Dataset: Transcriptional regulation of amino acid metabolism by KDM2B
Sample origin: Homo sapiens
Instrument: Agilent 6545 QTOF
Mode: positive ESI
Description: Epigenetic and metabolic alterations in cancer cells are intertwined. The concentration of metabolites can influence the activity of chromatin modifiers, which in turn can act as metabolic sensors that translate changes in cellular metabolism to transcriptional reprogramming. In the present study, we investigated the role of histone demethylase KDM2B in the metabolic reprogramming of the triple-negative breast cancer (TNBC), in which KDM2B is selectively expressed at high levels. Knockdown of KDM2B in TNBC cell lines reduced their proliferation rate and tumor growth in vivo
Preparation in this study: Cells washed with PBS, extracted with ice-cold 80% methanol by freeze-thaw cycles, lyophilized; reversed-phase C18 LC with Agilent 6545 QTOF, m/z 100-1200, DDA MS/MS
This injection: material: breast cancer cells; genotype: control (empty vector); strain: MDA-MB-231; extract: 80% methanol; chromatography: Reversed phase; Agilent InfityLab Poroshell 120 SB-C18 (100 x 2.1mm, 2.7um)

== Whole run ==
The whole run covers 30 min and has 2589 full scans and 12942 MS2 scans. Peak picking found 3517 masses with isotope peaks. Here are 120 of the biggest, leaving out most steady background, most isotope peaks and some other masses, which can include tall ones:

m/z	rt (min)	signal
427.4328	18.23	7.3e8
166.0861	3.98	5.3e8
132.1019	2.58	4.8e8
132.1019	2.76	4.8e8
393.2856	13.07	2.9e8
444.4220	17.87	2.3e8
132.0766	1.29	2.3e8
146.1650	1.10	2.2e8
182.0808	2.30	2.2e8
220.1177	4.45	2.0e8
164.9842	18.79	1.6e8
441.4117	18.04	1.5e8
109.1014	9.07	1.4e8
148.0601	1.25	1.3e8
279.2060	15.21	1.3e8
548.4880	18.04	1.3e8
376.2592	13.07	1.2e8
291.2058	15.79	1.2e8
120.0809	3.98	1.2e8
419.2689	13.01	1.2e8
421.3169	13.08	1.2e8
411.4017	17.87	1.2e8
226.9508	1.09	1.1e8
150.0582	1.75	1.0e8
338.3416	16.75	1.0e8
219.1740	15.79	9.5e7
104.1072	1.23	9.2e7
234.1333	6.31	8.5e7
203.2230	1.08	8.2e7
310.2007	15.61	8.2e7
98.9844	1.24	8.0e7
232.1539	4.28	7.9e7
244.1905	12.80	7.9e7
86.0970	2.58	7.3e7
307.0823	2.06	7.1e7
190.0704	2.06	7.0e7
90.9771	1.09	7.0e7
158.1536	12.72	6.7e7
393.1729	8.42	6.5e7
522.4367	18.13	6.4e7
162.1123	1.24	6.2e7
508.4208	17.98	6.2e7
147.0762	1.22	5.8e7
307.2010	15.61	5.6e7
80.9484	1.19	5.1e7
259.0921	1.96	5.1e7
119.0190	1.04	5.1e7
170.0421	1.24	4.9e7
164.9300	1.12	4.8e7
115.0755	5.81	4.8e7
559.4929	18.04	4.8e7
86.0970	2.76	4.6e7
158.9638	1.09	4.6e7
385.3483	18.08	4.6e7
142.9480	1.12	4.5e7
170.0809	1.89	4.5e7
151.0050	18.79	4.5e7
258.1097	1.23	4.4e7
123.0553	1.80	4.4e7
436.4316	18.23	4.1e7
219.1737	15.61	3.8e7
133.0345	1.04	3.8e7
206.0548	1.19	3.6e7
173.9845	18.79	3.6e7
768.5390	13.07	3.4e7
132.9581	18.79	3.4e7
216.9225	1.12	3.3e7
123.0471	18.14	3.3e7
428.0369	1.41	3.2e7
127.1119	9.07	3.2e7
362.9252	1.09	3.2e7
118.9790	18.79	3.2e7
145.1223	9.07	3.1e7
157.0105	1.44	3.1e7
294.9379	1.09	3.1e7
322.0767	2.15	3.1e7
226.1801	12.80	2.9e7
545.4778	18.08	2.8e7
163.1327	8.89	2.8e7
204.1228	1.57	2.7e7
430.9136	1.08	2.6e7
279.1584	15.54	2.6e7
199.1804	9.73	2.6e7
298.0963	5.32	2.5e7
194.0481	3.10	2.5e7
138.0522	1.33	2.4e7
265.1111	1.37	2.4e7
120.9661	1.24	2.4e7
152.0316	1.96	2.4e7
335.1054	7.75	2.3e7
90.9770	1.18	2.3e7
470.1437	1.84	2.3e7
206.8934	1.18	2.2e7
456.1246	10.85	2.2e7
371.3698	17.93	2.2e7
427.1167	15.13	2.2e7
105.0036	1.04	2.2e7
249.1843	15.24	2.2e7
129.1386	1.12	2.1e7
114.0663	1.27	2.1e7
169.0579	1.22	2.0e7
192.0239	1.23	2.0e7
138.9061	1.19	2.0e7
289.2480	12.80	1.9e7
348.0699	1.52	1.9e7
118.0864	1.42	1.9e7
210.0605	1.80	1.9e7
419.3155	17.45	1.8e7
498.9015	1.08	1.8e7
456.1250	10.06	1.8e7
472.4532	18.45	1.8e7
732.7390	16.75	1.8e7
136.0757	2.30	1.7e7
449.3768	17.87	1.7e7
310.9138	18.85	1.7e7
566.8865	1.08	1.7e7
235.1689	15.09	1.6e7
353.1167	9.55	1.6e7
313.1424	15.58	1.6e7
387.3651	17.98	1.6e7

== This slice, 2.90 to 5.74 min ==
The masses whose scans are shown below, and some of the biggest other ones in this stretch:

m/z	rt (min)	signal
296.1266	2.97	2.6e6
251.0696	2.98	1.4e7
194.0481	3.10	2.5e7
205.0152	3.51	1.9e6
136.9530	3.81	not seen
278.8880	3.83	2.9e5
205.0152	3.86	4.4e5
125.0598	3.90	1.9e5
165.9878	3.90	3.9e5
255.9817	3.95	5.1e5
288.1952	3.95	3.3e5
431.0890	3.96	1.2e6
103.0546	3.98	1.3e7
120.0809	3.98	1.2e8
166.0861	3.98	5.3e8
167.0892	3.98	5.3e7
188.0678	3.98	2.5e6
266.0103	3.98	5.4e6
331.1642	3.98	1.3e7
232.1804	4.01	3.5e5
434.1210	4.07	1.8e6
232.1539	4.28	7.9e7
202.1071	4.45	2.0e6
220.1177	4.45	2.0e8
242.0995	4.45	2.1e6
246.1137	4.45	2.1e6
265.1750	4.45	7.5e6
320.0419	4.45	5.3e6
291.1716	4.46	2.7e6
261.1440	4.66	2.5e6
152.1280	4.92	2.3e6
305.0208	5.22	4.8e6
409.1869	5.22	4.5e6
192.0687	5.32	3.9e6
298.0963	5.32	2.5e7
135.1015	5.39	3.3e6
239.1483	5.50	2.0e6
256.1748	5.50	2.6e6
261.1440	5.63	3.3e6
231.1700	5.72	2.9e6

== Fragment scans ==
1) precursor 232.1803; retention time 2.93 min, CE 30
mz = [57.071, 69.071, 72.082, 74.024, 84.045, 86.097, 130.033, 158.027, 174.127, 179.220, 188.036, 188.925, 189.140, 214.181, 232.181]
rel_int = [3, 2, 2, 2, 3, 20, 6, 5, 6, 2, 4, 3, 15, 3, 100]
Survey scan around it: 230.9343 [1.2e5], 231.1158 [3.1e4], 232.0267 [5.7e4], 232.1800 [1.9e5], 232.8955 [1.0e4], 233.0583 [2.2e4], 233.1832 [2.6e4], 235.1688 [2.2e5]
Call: Tentative composition C14H22N3+. The call may need more than this one scan. Estimated probability 0.67.
Peak assignments: m/z 232.181 C14H22N3+ (precursor) | m/z 189.140 C12H17N2+ (loss of C2H5N) | m/z 86.097 C5H12N+ (loss of C9H10N2) | m/z 72.082 C4H10N+ (loss of C10H12N2) | m/z 69.071 C5H9+ (loss of C9H13N3) | m/z 57.071 C4H9+ (loss of C10H13N3)

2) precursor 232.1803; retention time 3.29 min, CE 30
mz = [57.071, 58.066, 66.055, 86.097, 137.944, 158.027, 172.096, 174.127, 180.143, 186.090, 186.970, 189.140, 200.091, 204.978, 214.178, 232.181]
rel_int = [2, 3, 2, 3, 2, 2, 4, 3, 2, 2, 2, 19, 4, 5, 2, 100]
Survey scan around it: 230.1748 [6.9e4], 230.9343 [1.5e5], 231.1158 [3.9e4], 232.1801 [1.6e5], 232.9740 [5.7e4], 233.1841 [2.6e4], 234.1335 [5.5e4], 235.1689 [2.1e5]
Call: Tentative composition C14H22N3+. The call may need more than this one scan. Estimated probability 0.67.
Peak assignments: m/z 232.181 C14H22N3+ (precursor) | m/z 189.140 C12H17N2+ (loss of C2H5N) | m/z 86.097 C5H12N+ (loss of C9H10N2) | m/z 58.066 C3H8N+ (loss of C11H14N2) | m/z 57.071 C4H9+ (loss of C10H13N3)

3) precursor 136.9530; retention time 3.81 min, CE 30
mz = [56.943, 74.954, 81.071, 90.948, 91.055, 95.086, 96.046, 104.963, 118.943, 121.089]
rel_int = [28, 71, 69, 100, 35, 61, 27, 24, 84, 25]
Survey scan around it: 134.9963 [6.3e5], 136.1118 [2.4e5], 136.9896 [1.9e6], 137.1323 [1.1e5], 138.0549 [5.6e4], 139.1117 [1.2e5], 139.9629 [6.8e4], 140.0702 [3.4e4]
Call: Likely iron adduct ion: FeCH5O4+. Estimated probability 0.95.

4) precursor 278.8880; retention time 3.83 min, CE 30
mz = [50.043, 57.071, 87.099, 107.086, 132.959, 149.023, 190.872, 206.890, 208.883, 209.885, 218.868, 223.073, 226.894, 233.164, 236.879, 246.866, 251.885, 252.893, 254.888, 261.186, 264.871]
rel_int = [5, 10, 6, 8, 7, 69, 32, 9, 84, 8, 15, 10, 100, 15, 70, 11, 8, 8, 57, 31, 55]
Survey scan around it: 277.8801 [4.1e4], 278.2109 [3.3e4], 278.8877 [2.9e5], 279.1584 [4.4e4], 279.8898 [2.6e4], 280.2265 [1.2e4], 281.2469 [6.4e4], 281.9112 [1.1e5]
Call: Reads as inorganic or metal-containing ion. Estimated probability 0.80.

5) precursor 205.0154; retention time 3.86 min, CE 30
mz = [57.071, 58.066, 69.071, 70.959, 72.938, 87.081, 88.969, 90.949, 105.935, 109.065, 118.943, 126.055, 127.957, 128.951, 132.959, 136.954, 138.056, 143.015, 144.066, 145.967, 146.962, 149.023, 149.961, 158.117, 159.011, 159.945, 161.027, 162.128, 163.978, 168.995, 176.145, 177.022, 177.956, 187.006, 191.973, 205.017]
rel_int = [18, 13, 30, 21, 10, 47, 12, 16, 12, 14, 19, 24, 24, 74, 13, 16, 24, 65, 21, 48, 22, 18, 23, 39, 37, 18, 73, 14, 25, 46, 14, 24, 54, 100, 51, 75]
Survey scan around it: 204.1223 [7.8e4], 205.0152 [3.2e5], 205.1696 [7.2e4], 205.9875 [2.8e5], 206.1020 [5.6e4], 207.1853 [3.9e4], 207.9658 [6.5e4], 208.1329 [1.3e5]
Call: Precursor loses H2O to 187.006, 2 H2O to 168.995, CO2 to 161.027, CH2O2 to 159.011. By mass alone: 126.055 C6H8NO2+, 109.065 C7H9O+.

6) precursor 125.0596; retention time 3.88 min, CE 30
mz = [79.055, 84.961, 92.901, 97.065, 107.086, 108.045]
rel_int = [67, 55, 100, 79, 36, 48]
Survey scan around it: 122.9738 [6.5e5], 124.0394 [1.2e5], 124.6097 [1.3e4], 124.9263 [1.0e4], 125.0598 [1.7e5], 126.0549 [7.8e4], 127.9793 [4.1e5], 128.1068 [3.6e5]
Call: Tentative composition C7H9O2+.

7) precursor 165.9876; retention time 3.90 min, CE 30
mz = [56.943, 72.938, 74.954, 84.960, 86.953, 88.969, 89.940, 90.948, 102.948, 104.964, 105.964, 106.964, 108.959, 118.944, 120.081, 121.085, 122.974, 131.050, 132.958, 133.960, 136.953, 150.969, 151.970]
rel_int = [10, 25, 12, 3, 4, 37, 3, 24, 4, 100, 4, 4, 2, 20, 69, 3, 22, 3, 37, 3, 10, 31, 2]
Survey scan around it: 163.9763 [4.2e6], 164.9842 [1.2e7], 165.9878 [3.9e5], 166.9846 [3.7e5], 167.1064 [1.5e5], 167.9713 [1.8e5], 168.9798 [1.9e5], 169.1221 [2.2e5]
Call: Reads as inorganic or metal-containing ion. Estimated probability 0.80.

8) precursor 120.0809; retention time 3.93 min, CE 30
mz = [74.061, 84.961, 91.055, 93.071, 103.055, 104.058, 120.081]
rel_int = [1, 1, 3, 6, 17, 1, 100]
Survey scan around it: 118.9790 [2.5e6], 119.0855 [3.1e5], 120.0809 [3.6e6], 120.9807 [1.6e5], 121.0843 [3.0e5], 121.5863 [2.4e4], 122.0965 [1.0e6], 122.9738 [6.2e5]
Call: Ion formula C8H10N+; adduct and structure open. Possibly formed in the source. Estimated probability 1.00.
Peak assignments: m/z 120.081 C8H10N+ (precursor) | m/z 103.055 C8H7+ (loss of NH3) | m/z 93.071 C7H9+ (loss of HCN) | m/z 91.055 C7H7+ (loss of CH3N)

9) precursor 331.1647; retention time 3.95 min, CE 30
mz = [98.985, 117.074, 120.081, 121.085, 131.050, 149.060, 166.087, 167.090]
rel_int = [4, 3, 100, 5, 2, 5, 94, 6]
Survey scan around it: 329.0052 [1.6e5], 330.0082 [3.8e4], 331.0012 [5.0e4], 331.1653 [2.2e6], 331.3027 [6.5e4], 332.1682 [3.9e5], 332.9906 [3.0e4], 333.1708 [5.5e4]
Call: Ion formula C18H23N2O4+; adduct and structure open. Estimated probability 1.00. Likely class: Carboxylic acids and derivatives.
Peak assignments: m/z 166.087 C9H12NO2+ (loss of C9H11NO2) | m/z 149.060 C9H9O2+ (loss of C9H14N2O2) | m/z 120.081 C8H10N+

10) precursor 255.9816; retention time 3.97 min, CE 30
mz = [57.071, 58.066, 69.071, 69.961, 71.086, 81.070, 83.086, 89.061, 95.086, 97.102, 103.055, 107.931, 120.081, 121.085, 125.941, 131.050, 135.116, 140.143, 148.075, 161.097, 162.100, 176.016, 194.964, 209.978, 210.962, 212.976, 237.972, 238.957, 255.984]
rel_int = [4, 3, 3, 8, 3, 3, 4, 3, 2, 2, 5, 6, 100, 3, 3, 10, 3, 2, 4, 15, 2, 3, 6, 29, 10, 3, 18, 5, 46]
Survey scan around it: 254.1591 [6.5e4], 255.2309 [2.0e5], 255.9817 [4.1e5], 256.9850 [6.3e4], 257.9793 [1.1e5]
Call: Precursor loses H2O to 237.972, CH3NO to 210.962, CH2O2 to 209.978.

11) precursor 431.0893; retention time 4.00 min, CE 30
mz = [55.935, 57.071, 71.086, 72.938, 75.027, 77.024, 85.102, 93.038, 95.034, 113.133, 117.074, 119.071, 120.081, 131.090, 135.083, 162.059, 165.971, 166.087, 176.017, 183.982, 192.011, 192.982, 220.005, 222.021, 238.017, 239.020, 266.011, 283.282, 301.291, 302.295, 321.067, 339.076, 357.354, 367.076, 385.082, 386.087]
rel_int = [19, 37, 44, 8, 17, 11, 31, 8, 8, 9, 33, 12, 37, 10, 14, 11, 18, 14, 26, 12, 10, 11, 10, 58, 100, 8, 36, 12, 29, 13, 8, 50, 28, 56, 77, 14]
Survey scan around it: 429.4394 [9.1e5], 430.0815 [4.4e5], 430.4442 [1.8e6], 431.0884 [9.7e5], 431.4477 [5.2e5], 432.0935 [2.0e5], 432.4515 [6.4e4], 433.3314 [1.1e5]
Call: Precursor loses CH2O2 + H2O to 367.076. By mass alone: 166.087 C9H12NO2+, 120.081 C8H10N+, 119.071 C5H11O3+, 113.133 C8H17+, 85.102 C6H13+, 77.024 C2H5O3+, 71.086 C5H11+. Commonly read as 120.081 (phenylalanine immonium), though other structures fit. The spectrum may be mixed.

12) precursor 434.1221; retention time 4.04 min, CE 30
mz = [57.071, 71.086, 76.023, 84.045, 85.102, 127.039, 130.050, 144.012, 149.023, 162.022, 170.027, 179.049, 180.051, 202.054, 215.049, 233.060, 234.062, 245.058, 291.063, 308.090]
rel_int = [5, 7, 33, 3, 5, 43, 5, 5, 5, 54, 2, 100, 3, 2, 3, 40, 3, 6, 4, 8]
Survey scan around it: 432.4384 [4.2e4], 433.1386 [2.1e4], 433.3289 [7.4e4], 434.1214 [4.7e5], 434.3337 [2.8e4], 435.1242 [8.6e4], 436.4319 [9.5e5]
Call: C16H24N3O9S+; most likely C16H23N3O9S as [M+H]+. No structure assigned. Estimated probability 0.97. Likely class: Carboxylic acids and derivatives.
Peak assignments: m/z 308.090 C13H14N3O6+ | m/z 233.060 C8H13N2O4S+ | m/z 162.022 C5H8NO3S+ | m/z 149.023 C8H5O3+ | m/z 144.012 C5H6NO2S+ | m/z 130.050 C5H8NO3+ | m/z 127.039 C6H7O3+ | m/z 85.102 C6H13+ | m/z 76.023 C2H6NS+ | m/z 71.086 C5H11+ | m/z 57.071 C4H9+

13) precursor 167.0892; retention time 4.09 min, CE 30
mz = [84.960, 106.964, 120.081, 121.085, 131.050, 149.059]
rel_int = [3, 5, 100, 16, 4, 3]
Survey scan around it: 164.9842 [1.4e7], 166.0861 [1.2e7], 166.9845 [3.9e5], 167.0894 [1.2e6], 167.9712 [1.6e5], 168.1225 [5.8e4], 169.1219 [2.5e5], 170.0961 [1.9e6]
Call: [M+H]+ of C9H11NO2, probably Phenylalanine, NC(Cc1ccccc1)C(=O)O. Estimated probability 0.87. Likely class: Carboxylic acids and derivatives. What was isolated is the M+1 isotope of that ion.

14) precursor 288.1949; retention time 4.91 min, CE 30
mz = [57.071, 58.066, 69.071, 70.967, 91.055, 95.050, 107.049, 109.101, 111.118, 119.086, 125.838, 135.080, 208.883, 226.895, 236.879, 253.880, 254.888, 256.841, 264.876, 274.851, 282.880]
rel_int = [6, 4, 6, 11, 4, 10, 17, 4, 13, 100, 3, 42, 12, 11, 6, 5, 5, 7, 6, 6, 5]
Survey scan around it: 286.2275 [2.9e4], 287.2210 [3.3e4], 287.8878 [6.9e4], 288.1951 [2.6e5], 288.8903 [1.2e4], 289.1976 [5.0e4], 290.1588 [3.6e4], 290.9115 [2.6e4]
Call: Tentative composition C18H26NO2+. The call may need more than this one scan. Estimated probability 0.80.
Peak assignments: m/z 135.080 C9H11O+ (loss of C9H15NO) | m/z 119.086 C9H11+ (loss of C9H15NO2) | m/z 111.118 C8H15+ (loss of C10H11NO2) | m/z 107.049 C7H7O+ (loss of C11H19NO) | m/z 95.050 C6H7O+ (loss of C12H19NO) | m/z 91.055 C7H7+ (loss of C11H19NO2) | m/z 69.071 C5H9+ | m/z 57.071 C4H9+

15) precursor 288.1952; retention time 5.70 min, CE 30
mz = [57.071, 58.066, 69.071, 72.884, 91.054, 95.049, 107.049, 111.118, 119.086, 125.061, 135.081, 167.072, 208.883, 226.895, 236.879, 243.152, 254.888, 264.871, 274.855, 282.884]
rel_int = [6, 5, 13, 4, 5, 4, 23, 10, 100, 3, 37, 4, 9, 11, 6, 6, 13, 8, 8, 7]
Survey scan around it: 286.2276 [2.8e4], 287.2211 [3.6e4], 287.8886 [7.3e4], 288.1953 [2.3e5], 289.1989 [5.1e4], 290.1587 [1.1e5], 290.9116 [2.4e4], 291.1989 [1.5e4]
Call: C18H26NO2+; most likely C18H22O2 as [M+NH4]+. No structure assigned. Estimated probability 0.92. Likely class: Benzene and substituted derivatives.
Peak assignments: m/z 135.081 C9H11O+ (loss of C9H15NO) | m/z 119.086 C9H11+ (loss of C9H15NO2) | m/z 111.118 C8H15+ (loss of C10H11NO2) | m/z 107.049 C7H7O+ (loss of C11H19NO) | m/z 91.054 C7H7+ (loss of C11H19NO2) | m/z 69.071 C5H9+ | m/z 57.071 C4H9+
Structure candidates for C18H22O2 [M+NH4]+, most likely first: 0.10 Dicumyl peroxide, CC(C)(OOC(C)(C)c1ccccc1)c1ccccc1 | 0.90 something else

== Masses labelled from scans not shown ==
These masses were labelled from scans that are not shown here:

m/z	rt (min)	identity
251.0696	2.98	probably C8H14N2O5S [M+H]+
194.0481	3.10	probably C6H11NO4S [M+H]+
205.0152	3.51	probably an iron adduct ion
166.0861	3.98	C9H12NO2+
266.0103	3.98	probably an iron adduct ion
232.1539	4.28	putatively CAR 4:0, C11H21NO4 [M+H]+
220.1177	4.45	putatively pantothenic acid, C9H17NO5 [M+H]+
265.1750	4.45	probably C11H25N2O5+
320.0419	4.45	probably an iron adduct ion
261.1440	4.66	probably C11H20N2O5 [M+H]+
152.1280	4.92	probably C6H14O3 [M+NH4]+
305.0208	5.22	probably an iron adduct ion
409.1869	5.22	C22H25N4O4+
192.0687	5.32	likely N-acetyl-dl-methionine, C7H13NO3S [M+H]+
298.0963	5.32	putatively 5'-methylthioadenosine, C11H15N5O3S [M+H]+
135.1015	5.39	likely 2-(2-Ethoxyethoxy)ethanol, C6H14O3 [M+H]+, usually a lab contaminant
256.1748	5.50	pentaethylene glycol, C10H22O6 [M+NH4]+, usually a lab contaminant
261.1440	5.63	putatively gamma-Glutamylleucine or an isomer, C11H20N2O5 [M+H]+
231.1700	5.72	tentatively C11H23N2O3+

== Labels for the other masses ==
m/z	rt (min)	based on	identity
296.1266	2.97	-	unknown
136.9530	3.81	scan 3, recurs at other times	probably an iron adduct ion (not in the survey scan, so doubtful) (perhaps background, or a peak's tail)
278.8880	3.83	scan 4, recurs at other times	probably an inorganic or metal-containing ion (perhaps background, or a peak's tail)
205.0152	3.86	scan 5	unknown
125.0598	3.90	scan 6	tentatively C7H9O2+
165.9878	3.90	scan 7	probably an inorganic or metal-containing ion
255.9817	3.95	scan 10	unknown
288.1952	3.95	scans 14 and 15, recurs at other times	probably C18H22O2 [M+NH4]+ (perhaps background, or a peak's tail)
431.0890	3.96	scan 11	unknown
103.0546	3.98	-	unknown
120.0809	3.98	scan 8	C8H10N+
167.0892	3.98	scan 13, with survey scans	probably an isotope peak of 166.0861
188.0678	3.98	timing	probably [M+Na]+ of the molecule that gives 166.0861 (C9H11NO2)
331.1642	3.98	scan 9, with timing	probably [2M+H]+ of the molecule that gives 166.0861 (C9H11NO2)
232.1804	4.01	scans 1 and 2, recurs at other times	tentatively C14H22N3+ (perhaps background, or a peak's tail)
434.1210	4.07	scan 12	probably C16H23N3O9S [M+H]+
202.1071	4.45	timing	probably [M+H-H2O]+ of the molecule that gives 220.1177 (putatively pantothenic acid)
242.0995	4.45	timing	probably [M+Na]+ of the molecule that gives 220.1177 (putatively pantothenic acid)
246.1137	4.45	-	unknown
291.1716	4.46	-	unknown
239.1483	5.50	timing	probably [M+H]+ of the molecule that gives 256.1748 (pentaethylene glycol), usually a lab contaminant

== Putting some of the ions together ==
- At 3.98 min, 3 masses probably come from one molecule, C9H11NO2: 166.0861 [M+H]+, 188.0678 [M+Na]+ and 331.1642 [2M+H]+.
- At 4.45 min, 3 masses probably come from one molecule, putatively pantothenic acid (C9H17NO5): 220.1177 [M+H]+, 242.0995 [M+Na]+ and 202.1071 [M+H-H2O]+.
- At 5.50 min, 2 masses probably come from one molecule, pentaethylene glycol (C10H22O6), usually a lab contaminant: 256.1748 [M+NH4]+ and 239.1483 [M+H]+.